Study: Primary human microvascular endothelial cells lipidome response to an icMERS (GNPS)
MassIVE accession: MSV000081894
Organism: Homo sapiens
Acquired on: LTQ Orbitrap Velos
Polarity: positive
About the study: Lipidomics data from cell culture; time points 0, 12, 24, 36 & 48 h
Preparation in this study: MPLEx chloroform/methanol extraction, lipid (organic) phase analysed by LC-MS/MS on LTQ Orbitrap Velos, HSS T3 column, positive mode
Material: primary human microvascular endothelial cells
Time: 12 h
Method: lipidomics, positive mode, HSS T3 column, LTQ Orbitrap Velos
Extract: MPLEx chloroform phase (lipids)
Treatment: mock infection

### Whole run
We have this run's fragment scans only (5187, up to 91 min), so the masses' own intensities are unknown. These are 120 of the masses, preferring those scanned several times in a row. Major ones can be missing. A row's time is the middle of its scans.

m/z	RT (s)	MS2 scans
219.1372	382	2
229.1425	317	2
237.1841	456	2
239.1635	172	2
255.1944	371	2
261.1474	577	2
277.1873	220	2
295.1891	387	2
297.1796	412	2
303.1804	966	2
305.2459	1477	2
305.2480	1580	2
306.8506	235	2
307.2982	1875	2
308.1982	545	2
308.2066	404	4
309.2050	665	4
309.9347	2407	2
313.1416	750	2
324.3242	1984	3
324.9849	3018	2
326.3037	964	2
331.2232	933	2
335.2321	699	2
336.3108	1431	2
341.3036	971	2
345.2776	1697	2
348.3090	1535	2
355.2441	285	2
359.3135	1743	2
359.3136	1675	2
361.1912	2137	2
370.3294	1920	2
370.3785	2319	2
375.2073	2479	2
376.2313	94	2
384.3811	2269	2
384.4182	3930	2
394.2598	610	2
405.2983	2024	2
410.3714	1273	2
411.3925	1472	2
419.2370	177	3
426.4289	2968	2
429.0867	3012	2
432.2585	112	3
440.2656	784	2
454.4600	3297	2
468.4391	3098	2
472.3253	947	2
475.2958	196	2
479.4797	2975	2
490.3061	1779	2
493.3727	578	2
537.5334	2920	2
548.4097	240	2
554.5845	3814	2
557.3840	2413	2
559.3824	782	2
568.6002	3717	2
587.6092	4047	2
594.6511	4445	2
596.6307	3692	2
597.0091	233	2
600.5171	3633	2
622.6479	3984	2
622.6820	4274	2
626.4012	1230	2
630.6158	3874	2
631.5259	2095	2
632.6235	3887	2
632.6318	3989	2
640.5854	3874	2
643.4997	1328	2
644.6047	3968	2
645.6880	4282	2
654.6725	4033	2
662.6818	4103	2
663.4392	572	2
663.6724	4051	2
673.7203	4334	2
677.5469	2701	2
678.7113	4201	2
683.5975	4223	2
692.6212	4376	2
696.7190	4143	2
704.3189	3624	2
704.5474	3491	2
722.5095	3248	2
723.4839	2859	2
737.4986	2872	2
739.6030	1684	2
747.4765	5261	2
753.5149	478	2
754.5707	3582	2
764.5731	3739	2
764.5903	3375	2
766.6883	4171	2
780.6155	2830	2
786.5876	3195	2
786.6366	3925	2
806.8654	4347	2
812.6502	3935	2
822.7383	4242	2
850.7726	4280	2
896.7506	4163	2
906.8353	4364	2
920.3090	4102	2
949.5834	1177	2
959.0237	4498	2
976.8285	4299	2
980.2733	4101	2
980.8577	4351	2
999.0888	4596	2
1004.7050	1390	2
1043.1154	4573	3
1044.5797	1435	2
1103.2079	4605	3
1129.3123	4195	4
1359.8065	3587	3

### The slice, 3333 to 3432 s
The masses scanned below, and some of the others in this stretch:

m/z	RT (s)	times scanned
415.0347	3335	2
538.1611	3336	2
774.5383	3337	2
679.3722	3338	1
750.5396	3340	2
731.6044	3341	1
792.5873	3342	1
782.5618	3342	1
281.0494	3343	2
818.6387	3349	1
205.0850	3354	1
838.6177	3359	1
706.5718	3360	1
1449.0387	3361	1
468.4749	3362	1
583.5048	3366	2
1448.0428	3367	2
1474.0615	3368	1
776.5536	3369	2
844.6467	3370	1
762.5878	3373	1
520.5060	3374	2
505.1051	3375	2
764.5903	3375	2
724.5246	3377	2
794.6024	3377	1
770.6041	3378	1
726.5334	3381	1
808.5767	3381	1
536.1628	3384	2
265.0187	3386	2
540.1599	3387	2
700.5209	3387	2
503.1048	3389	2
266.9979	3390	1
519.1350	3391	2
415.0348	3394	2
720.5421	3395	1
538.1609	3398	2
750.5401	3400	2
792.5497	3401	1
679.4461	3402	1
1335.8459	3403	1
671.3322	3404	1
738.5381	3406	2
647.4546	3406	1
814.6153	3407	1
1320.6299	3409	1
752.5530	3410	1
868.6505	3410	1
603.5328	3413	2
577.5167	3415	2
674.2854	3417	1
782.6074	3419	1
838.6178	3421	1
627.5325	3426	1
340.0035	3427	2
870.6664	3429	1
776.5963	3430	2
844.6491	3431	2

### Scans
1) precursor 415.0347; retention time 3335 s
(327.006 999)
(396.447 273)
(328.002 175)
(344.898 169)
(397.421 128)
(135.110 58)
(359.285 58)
Reads as inorganic or metal-containing ion. This scan alone may not settle the call.

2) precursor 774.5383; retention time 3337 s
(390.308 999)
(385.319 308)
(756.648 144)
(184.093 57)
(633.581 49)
Composition C45H77NO7P+; not identified further. This scan alone may not settle the call.

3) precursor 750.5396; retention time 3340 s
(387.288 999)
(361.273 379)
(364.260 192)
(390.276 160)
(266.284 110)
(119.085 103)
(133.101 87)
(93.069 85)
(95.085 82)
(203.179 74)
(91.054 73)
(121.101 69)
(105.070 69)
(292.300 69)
Peaks explained: 387.288 C25H39O3+, 361.273 C23H37O3+, 266.284 C18H36N+, 133.101 C10H13+, 119.085 C9H11+, 93.069 C7H9+. Composition C43H77NO7P+; not identified further.

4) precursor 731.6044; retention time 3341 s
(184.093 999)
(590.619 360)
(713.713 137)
Composition C41H84N2O6P+; not identified further. This scan alone may not settle the call.

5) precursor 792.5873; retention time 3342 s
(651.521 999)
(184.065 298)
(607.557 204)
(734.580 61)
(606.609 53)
Likely the lipid PC 38:4 (C46H84NO8P, [M+H-H2O]+). This scan alone may not settle the call.

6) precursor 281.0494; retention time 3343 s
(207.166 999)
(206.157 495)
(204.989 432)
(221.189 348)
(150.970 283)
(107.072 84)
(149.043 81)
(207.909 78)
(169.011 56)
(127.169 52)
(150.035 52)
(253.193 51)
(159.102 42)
Ion formula probably C13H14ClN2OS+. This scan alone may not settle the call.

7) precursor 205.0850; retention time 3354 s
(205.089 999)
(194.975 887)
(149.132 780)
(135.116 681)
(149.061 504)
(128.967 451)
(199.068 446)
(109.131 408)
Ion formula probably C12H13O3+. This scan alone may not settle the call.

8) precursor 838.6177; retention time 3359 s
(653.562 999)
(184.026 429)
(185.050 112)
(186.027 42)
Ion formula probably C48H87NO8P+. The selected precursor is its M+2 isotope peak.

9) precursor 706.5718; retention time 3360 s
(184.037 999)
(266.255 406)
Tentatively the lipid PC O-31:0 (C39H80NO7P, [M+H]+). This scan alone may not settle the call.

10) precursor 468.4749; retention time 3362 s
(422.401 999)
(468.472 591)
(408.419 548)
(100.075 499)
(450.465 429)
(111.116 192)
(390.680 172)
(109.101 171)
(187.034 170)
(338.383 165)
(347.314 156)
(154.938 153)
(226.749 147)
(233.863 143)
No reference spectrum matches. No formula scored well. Neutral losses: H2O to 450.465. Low-mass fragments fit 111.116 C8H15+, 109.101 C8H13+.

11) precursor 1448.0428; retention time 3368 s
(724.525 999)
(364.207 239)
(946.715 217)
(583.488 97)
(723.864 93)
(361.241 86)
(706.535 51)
Ion formula probably C82H149N2O14P2+. This ion alone may not settle the call. Much of the strong signal is not assigned to this ion.

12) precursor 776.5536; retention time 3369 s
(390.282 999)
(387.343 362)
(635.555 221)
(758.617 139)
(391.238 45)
Composition C45H79NO7P+; not identified further. This scan alone may not settle the call.

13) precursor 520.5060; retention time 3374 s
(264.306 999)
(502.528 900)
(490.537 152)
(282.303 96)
Composition C34H66NO2+; not identified further. This scan alone may not settle the call. Much of the strong signal is not assigned to this ion.

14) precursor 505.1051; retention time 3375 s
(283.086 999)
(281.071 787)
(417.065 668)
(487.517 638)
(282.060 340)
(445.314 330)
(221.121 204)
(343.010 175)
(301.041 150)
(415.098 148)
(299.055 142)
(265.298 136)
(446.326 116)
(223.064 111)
Reads as siloxane background ion. This scan alone may not settle the call.

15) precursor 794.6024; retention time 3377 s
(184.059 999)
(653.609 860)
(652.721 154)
Likely formula C46H84NO7P ([M+H]+, ion C46H85NO7P+). Class: Glycerophospholipids. This scan alone may not settle the call.

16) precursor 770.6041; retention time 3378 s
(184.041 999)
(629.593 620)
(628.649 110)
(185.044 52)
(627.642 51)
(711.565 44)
Ion formula probably C44H85NO7P+.

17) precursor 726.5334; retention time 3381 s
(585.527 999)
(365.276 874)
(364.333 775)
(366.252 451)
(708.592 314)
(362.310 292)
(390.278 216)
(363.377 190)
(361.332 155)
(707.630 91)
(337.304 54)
Ion formula probably C41H75NO7P+. The selected precursor is its M+2 isotope peak.

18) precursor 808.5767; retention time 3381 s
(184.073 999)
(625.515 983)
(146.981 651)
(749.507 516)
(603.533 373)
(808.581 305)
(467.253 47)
Ion formula probably C44H84NNaO8P+. Class: Glycerophospholipids.

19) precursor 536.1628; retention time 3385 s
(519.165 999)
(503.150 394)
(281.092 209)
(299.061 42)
Reads as siloxane background ion. This scan alone may not settle the call.

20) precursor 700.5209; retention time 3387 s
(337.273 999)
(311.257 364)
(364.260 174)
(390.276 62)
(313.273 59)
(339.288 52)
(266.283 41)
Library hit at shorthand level: PE O-34:3 | C39H74NO7P | [M+H]+. Sum composition; the individual chains are not resolved.

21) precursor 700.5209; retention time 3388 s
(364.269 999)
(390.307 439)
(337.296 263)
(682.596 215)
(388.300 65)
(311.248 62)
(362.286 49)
Composition C39H75NO7P+; not identified further. This scan alone may not settle the call.

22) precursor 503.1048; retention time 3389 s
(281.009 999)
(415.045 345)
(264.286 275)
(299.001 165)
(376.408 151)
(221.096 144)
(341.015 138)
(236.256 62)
Reads as siloxane background ion. This scan alone may not settle the call.

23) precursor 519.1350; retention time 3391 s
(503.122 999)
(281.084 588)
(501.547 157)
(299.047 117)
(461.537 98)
Reads as siloxane background ion. This scan alone may not settle the call.

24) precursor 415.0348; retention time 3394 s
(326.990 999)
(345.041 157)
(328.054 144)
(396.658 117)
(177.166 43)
Reads as inorganic or metal-containing ion. This scan alone may not settle the call.

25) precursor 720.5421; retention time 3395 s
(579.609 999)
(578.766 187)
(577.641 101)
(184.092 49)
Ion formula probably C39H77NO8P+. The selected precursor is its M+2 isotope peak.

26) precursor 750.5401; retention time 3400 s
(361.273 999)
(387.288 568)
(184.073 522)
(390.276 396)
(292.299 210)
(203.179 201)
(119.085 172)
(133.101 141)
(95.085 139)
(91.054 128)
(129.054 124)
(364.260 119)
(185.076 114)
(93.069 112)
Peaks explained: 387.288 C25H39O3+, 361.273 C23H37O3+. Composition C43H77NO7P+; not identified further.

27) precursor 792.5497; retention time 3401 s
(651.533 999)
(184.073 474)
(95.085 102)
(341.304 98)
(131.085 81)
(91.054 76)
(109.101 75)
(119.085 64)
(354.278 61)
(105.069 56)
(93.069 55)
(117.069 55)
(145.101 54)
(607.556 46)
Fragments: 341.304 C21H41O3+, 184.073 C5H15NO4P+, 95.085 C7H11+. Composition C45H79NO8P+; not identified further. Class: Glycerophospholipids.

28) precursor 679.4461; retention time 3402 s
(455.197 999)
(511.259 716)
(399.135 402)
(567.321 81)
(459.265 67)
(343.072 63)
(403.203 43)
Fragment formulas: 567.321 C34H48O5P+, 511.259 C30H40O5P+, 455.197 C26H32O5P+, 399.135 C22H24O5P+. Likely formula C42H63O5P ([M+H]+, ion C42H64O5P+).

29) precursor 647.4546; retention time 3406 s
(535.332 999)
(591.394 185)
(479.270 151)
Assigned ions: 591.394 C38H56O3P+, 535.332 C34H48O3P+. Likely Irgafos 168, CC(C)(C)c1ccc(OP(Oc2ccc(C(C)(C)C)cc2C(C)(C)C)Oc2ccc(C(C)(C)C)cc2C(C)(C)C)c(C(C)(C)C)c1 (C42H63O3P, [M+H]+).
Possible structures for C42H63O3P [M+H]+ (probability):
Irgafos 168, CC(C)(C)c1ccc(OP(Oc2ccc(C(C)(C)C)cc2C(C)(C)C)Oc2ccc(C(C)(C)C)cc2C(C)(C)C)c(C(C)(C)C)c1: 0.83
something else: 0.17

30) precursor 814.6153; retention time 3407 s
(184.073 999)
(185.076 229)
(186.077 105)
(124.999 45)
Likely the lipid PC 38:3 (C46H86NO8P, [M+H]+). The selected precursor is its M+2 isotope peak.

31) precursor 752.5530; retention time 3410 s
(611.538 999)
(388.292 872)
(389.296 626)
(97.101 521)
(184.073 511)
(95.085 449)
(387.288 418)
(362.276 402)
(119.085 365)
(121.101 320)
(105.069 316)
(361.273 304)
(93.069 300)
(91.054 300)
Fragments: 611.538 C41H71O3+, 97.101 C7H13+. Precursor ion composition C43H79NO7P+; no structure assigned.

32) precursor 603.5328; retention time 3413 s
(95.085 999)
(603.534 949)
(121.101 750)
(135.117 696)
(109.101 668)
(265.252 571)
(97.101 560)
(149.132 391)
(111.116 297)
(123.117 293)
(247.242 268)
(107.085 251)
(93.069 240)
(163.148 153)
Fragment formulas: 121.101 C9H13+, 95.085 C7H11+. Likely formula C39H72O5 ([M+H-H2O]+, ion C39H71O4+).

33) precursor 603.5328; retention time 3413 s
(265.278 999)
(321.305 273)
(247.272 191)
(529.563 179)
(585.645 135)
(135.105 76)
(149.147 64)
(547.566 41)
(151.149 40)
Ion formula probably C39H71O4+.

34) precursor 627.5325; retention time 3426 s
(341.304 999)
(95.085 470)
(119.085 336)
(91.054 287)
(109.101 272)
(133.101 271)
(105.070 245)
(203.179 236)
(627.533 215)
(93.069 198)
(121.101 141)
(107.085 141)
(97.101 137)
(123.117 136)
Likely formula C41H72O5 ([M+H-H2O]+, ion C41H71O4+). Class: Glycerolipids.

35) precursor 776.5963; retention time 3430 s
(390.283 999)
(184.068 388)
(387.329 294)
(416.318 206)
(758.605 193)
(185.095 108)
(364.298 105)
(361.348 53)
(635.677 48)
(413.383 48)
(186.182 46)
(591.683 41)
Ion formula probably C46H83NO6P+. This scan alone may not settle the call.

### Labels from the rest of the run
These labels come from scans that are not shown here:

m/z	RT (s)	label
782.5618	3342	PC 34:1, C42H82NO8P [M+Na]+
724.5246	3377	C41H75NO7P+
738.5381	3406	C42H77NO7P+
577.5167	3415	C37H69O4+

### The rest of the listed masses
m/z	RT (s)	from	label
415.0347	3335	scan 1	probably an inorganic or metal-containing ion
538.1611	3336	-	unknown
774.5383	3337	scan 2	probably C45H77NO7P+
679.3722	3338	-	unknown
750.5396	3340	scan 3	C43H77NO7P+
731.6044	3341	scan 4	probably C41H84N2O6P+
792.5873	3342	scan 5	likely PC 38:4, C46H84NO8P [M+H-H2O]+
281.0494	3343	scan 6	tentatively C13H14ClN2OS+
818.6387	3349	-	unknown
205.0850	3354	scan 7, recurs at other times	tentatively C12H13O3+ (perhaps background, or a peak's tail)
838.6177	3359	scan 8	perhaps an isotope peak of C48H87NO8P+
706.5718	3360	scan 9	tentatively PC O-31:0, C39H80NO7P [M+H]+
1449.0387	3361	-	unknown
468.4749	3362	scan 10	unknown
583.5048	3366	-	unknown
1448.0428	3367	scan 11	tentatively C82H149N2O14P2+ (the spectrum may be mixed)
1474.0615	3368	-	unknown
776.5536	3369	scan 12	probably C45H79NO7P+
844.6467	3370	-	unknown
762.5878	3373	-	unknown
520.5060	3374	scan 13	probably C34H66NO2+ (the spectrum may be mixed)
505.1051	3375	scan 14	probably a siloxane background ion
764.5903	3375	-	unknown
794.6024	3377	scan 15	probably C46H84NO7P [M+H]+
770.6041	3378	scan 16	tentatively C44H85NO7P+
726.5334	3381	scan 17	perhaps an isotope peak of C41H75NO7P+
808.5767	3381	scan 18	tentatively C44H84NNaO8P+
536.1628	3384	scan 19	probably a siloxane background ion
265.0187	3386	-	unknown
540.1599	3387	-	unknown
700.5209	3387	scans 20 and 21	putatively PE O-34:3, C39H74NO7P [M+H]+
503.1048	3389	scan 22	probably a siloxane background ion
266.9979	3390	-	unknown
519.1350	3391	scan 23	probably a siloxane background ion
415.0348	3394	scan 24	probably an inorganic or metal-containing ion
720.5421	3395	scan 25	perhaps an isotope peak of C39H77NO8P+
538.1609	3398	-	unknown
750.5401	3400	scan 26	C43H77NO7P+
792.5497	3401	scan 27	C45H79NO8P+
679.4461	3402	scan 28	probably C42H63O5P [M+H]+
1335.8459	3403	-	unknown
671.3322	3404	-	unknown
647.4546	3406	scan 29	likely Irgafos 168, C42H63O3P [M+H]+, usually a lab contaminant
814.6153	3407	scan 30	perhaps an isotope peak of C46H87NO8P+
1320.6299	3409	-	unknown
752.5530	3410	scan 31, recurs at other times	C43H79NO7P+ (perhaps background, or a peak's tail)
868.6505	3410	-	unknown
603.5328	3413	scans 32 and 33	probably C39H72O5 [M+H-H2O]+
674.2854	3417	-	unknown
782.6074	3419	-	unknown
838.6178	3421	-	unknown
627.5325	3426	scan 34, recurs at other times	probably C41H72O5 [M+H-H2O]+ (perhaps background, or a peak's tail)
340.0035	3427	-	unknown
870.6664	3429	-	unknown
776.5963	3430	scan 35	tentatively C46H83NO6P+
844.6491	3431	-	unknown